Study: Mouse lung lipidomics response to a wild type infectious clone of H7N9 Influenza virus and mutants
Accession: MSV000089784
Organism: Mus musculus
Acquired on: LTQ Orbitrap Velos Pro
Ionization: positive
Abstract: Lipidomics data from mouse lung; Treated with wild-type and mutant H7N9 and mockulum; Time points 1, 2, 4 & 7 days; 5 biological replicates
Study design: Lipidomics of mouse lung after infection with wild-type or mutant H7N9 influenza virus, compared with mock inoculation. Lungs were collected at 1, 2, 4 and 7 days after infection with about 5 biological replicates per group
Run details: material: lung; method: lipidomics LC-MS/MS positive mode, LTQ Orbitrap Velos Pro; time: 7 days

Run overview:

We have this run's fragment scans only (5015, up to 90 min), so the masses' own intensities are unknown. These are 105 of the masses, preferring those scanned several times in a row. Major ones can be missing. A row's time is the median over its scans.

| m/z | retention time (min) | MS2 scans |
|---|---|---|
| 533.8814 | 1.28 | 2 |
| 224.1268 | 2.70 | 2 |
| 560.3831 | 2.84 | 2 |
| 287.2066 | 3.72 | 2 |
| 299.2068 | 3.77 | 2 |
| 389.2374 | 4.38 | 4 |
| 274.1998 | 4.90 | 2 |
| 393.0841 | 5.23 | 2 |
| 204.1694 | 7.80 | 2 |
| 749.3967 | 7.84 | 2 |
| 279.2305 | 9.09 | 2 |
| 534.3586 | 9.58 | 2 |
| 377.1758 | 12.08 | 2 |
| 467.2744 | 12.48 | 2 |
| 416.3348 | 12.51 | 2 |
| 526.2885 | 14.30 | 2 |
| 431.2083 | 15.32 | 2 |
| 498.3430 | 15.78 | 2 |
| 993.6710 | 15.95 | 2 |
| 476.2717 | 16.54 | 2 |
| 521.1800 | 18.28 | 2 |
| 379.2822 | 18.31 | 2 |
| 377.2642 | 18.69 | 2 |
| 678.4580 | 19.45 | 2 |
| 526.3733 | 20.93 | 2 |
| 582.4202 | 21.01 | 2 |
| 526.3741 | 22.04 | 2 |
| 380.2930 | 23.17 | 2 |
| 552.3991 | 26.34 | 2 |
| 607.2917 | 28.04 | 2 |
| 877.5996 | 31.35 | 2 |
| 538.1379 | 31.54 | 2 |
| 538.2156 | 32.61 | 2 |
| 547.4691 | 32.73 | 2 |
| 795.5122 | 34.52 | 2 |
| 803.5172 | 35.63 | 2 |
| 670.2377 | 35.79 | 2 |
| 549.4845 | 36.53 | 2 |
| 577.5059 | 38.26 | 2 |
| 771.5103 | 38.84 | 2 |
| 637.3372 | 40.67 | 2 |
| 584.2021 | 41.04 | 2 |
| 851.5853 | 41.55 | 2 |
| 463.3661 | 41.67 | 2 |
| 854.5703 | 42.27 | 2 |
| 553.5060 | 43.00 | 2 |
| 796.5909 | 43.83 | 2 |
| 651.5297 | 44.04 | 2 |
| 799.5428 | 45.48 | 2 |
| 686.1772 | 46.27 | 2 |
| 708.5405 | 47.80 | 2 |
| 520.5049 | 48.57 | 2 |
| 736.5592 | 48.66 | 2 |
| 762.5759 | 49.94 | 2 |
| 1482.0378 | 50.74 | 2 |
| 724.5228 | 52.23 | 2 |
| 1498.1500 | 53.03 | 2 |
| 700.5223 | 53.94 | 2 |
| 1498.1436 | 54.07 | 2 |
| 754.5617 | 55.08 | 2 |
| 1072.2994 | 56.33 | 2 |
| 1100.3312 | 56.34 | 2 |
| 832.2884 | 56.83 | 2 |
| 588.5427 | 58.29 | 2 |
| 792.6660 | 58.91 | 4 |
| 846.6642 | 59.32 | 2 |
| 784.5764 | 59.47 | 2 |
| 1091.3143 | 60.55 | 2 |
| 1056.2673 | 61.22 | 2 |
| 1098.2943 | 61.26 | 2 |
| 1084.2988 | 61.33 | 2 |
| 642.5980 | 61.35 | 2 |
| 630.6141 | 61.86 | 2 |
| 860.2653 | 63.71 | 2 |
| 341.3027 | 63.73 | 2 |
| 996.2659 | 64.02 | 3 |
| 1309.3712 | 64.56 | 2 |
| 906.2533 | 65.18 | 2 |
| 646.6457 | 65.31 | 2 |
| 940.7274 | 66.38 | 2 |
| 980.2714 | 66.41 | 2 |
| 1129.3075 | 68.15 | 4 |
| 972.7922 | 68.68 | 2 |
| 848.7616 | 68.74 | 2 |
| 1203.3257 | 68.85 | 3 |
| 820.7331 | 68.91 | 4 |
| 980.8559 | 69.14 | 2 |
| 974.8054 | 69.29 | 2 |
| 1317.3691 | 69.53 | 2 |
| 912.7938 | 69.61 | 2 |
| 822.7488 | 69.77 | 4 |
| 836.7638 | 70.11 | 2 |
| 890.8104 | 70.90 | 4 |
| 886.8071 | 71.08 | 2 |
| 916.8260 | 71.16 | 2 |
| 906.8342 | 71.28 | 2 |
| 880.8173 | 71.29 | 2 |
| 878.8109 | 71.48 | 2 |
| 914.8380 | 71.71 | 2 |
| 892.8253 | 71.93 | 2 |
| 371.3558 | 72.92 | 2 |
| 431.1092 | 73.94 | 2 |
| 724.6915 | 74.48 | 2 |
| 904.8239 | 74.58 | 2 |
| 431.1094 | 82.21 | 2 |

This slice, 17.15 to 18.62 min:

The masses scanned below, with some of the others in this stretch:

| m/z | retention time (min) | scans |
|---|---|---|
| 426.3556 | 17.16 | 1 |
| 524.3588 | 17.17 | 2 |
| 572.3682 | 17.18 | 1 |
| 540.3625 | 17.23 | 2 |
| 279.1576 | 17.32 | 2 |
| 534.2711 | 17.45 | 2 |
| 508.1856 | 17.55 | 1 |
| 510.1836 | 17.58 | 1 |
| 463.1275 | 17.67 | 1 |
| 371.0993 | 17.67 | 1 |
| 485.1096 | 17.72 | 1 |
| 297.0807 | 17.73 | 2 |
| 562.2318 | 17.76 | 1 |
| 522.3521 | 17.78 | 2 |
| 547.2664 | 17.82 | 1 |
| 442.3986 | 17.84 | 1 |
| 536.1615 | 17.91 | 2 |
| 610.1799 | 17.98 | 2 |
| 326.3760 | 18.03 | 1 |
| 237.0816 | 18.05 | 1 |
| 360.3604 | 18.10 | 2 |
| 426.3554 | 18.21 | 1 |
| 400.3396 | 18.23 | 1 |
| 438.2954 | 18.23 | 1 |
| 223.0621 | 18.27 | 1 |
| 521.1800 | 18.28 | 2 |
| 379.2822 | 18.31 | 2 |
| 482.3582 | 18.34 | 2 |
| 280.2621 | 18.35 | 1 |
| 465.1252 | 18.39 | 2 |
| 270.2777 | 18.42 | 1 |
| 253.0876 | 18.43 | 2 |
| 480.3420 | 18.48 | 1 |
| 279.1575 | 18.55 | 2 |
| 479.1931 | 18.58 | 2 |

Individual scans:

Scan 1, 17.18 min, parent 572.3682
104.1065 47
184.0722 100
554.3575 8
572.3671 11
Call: [M+H]+ of LPC 22:4, C30H54NO7P (rule-based lipid annotation). The chain is known only by its carbons and double bonds.
Annotated peaks:
- 104.1065 = C5H14NO+
- 184.0722 = C5H15NO4P+
- 554.3575 = C30H53NO6P+ (loss of H2O)
- 572.3671 = C30H55NO7P+ (precursor)

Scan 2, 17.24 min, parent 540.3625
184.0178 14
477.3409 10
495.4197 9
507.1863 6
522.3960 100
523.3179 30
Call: Best ion formula, uncertain: C26H55NO8P+. Some main peaks are unassigned, so the spectrum may be mixed.

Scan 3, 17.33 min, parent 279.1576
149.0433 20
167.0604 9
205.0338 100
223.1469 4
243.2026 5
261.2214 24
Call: Ion formula C16H23O4+; adduct and structure open. A better scan would help confirm this. Some main peaks are unassigned, so the spectrum may be mixed.

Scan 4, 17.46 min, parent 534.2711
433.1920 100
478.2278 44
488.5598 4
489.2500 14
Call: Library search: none. Formula candidates: C21H44NO14+, score 0.15. Precursor loses CH3NO to 489.2500.

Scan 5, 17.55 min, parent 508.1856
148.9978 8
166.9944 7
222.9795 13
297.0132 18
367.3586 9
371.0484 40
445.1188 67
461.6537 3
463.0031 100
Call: Likely siloxane background ion. A better scan would help confirm this.

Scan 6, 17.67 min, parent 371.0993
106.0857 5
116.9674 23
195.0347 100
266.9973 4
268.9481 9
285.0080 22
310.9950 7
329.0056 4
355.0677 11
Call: Likely siloxane background ion. A better scan would help confirm this.

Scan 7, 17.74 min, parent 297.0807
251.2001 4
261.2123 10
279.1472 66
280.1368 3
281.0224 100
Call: Likely siloxane background ion. A better scan would help confirm this.

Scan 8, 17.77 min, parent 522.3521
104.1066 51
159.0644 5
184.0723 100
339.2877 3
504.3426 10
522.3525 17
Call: Level 3: LPC 18:1 | C26H52NO7P | [M+H]+.
Annotated peaks:
- 104.1066 = C5H14NO+
- 159.0644 = C7H11O4+
- 184.0723 = C5H15NO4P+
- 504.3426 = C26H51NO6P+ (loss of H2O)
- 522.3525 = C26H53NO7P+ (precursor)

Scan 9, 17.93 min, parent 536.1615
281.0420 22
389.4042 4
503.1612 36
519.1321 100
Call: Likely siloxane background ion. A better scan would help confirm this.

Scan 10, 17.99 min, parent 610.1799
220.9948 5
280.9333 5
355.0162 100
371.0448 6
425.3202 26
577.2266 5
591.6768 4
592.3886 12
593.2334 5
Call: Likely siloxane background ion. A better scan would help confirm this.

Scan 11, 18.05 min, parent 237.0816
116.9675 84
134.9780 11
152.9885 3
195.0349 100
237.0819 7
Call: Likely inorganic or metal-containing ion.

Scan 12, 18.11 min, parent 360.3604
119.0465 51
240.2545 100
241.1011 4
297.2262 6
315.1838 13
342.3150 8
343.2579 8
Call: Ion formula C25H46N+; adduct and structure open. A better scan would help confirm this. Some main peaks are unassigned, so the spectrum may be mixed.

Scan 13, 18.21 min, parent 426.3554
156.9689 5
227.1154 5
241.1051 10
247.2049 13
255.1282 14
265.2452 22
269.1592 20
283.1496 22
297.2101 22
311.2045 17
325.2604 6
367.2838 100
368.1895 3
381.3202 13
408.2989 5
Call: Best ion formula, uncertain: C25H48NO4+.

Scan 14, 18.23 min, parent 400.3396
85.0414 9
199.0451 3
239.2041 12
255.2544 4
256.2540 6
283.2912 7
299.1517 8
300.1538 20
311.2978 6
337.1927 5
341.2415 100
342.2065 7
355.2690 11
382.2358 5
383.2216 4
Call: Best ion formula, uncertain: C23H46NO4+. Some main peaks are unassigned, so the spectrum may be mixed.

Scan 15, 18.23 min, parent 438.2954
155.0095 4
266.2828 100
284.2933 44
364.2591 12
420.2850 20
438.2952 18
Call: LPE O-16:1, C21H44NO6P, [M+H]+ (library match). Double-bond position and branching are not determined.
Annotated peaks:
- 155.0095 = C3H8O5P+
- 266.2828 = C18H36N+
- 284.2933 = C18H38NO+
- 364.2591 = C18H39NO4P+ (loss of C3H6O2)
- 420.2850 = C21H43NO5P+ (loss of H2O)
- 438.2952 = C21H45NO6P+ (precursor)

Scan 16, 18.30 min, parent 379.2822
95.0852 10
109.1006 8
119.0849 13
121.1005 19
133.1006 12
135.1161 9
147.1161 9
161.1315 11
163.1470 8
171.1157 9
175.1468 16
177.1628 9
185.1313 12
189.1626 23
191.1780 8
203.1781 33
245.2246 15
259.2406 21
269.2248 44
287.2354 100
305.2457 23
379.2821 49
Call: C23H39O4+; most likely C23H38O4 as [M+H]+. No structure assigned. Class: Glycerolipids.
Annotated peaks:
- 95.0852 = C7H11+
- 109.1006 = C8H13+
- 119.0849 = C9H11+
- 121.1005 = C9H13+
- 133.1006 = C10H13+
- 135.1161 = C10H15+
- 147.1161 = C11H15+
- 161.1315 = C12H17+
- 163.1470 = C12H19+
- 171.1157 = C13H15+
- 175.1468 = C13H19+
- 177.1628 = C13H21+
- 185.1313 = C14H17+
- 189.1626 = C14H21+
- 191.1780 = C14H23+
- 203.1781 = C15H23+
- 245.2246 = C18H29+
- 259.2406 = C19H31+
- 269.2248 = C20H29+
- 287.2354 = C20H31O+ (loss of C3H8O3)
- 305.2457 = C20H33O2+ (loss of C3H6O2)
- 379.2821 = C23H39O4+ (precursor)

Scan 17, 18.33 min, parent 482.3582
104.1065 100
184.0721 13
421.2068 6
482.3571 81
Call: Probably LPC O-16:0, C24H52NO6P, as [M+H]+.
Annotated peaks:
- 104.1065 = C5H14NO+
- 184.0721 = C5H15NO4P+
- 482.3571 = C24H53NO6P+ (precursor)

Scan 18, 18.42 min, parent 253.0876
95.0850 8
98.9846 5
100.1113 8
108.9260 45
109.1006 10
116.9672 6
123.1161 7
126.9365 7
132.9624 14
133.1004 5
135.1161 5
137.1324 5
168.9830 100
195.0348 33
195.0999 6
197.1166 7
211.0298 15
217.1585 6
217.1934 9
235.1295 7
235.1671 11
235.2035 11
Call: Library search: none. No confident formula. Small ions: 133.1004 C10H13+, 123.1161 C9H15+, 109.1006 C8H13+, 95.0850 C7H11+.

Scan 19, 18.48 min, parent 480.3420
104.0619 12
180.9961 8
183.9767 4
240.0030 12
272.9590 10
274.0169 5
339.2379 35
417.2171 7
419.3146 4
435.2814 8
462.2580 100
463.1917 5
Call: Ion formula C24H51NO6P+; adduct and structure open. A better scan would help confirm this. Some main peaks are unassigned, so the spectrum may be mixed.

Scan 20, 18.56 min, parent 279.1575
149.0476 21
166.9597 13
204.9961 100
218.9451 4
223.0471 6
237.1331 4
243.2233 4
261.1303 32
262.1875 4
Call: Ion formula C16H23O4+; adduct and structure open. A better scan would help confirm this. Some main peaks are unassigned, so the spectrum may be mixed.

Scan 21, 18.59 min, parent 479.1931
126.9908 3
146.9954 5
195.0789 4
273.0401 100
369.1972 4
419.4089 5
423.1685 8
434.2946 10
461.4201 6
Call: Best ion formula, uncertain: C21H37O8P2+. A better scan would help confirm this. Some main peaks are unassigned, so the spectrum may be mixed.

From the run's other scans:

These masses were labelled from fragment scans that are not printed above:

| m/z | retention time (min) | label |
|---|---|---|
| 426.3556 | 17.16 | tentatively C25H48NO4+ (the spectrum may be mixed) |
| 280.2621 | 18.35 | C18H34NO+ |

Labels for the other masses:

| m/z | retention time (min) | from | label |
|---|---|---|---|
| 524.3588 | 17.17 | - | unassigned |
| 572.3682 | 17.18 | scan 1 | LPC 22:4, C30H54NO7P [M+H]+ |
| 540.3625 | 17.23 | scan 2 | tentatively C26H55NO8P+ (the spectrum may be mixed) |
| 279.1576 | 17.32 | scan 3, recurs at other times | probably C16H23O4+ (the spectrum may be mixed) (perhaps background, or a peak's tail) |
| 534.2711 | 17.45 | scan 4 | unassigned |
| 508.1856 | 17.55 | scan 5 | probably a siloxane background ion |
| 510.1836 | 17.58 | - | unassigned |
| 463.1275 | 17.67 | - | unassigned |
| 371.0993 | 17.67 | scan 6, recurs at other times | probably a siloxane background ion (perhaps background, or a peak's tail) |
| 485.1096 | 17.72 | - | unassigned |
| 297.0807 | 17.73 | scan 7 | probably a siloxane background ion |
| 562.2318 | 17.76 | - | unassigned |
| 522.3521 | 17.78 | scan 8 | LPC 18:1, C26H52NO7P [M+H]+ |
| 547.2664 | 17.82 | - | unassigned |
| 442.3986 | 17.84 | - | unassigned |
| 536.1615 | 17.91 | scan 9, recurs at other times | probably a siloxane background ion (perhaps background, or a peak's tail) |
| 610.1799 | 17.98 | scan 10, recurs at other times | probably a siloxane background ion (perhaps background, or a peak's tail) |
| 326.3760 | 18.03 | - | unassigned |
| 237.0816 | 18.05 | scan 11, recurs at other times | probably an inorganic or metal-containing ion (perhaps background, or a peak's tail) |
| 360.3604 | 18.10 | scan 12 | probably C25H46N+ (the spectrum may be mixed) |
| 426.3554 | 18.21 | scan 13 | tentatively C25H48NO4+ |
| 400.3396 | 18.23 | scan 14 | tentatively C23H46NO4+ (the spectrum may be mixed) |
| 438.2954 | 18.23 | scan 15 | putatively LPE O-16:1, C21H44NO6P [M+H]+ |
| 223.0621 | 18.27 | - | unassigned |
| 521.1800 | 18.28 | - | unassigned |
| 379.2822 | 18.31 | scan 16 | probably C23H38O4 [M+H]+ |
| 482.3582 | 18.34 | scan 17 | likely LPC O-16:0, C24H52NO6P [M+H]+ |
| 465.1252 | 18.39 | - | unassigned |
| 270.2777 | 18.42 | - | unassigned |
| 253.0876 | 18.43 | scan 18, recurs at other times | unassigned (perhaps background, or a peak's tail) |
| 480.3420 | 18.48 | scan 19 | probably C24H51NO6P+ (the spectrum may be mixed) |
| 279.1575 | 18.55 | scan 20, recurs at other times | probably C16H23O4+ (the spectrum may be mixed) (perhaps background, or a peak's tail) |
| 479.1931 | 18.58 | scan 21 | tentatively C21H37O8P2+ (the spectrum may be mixed) |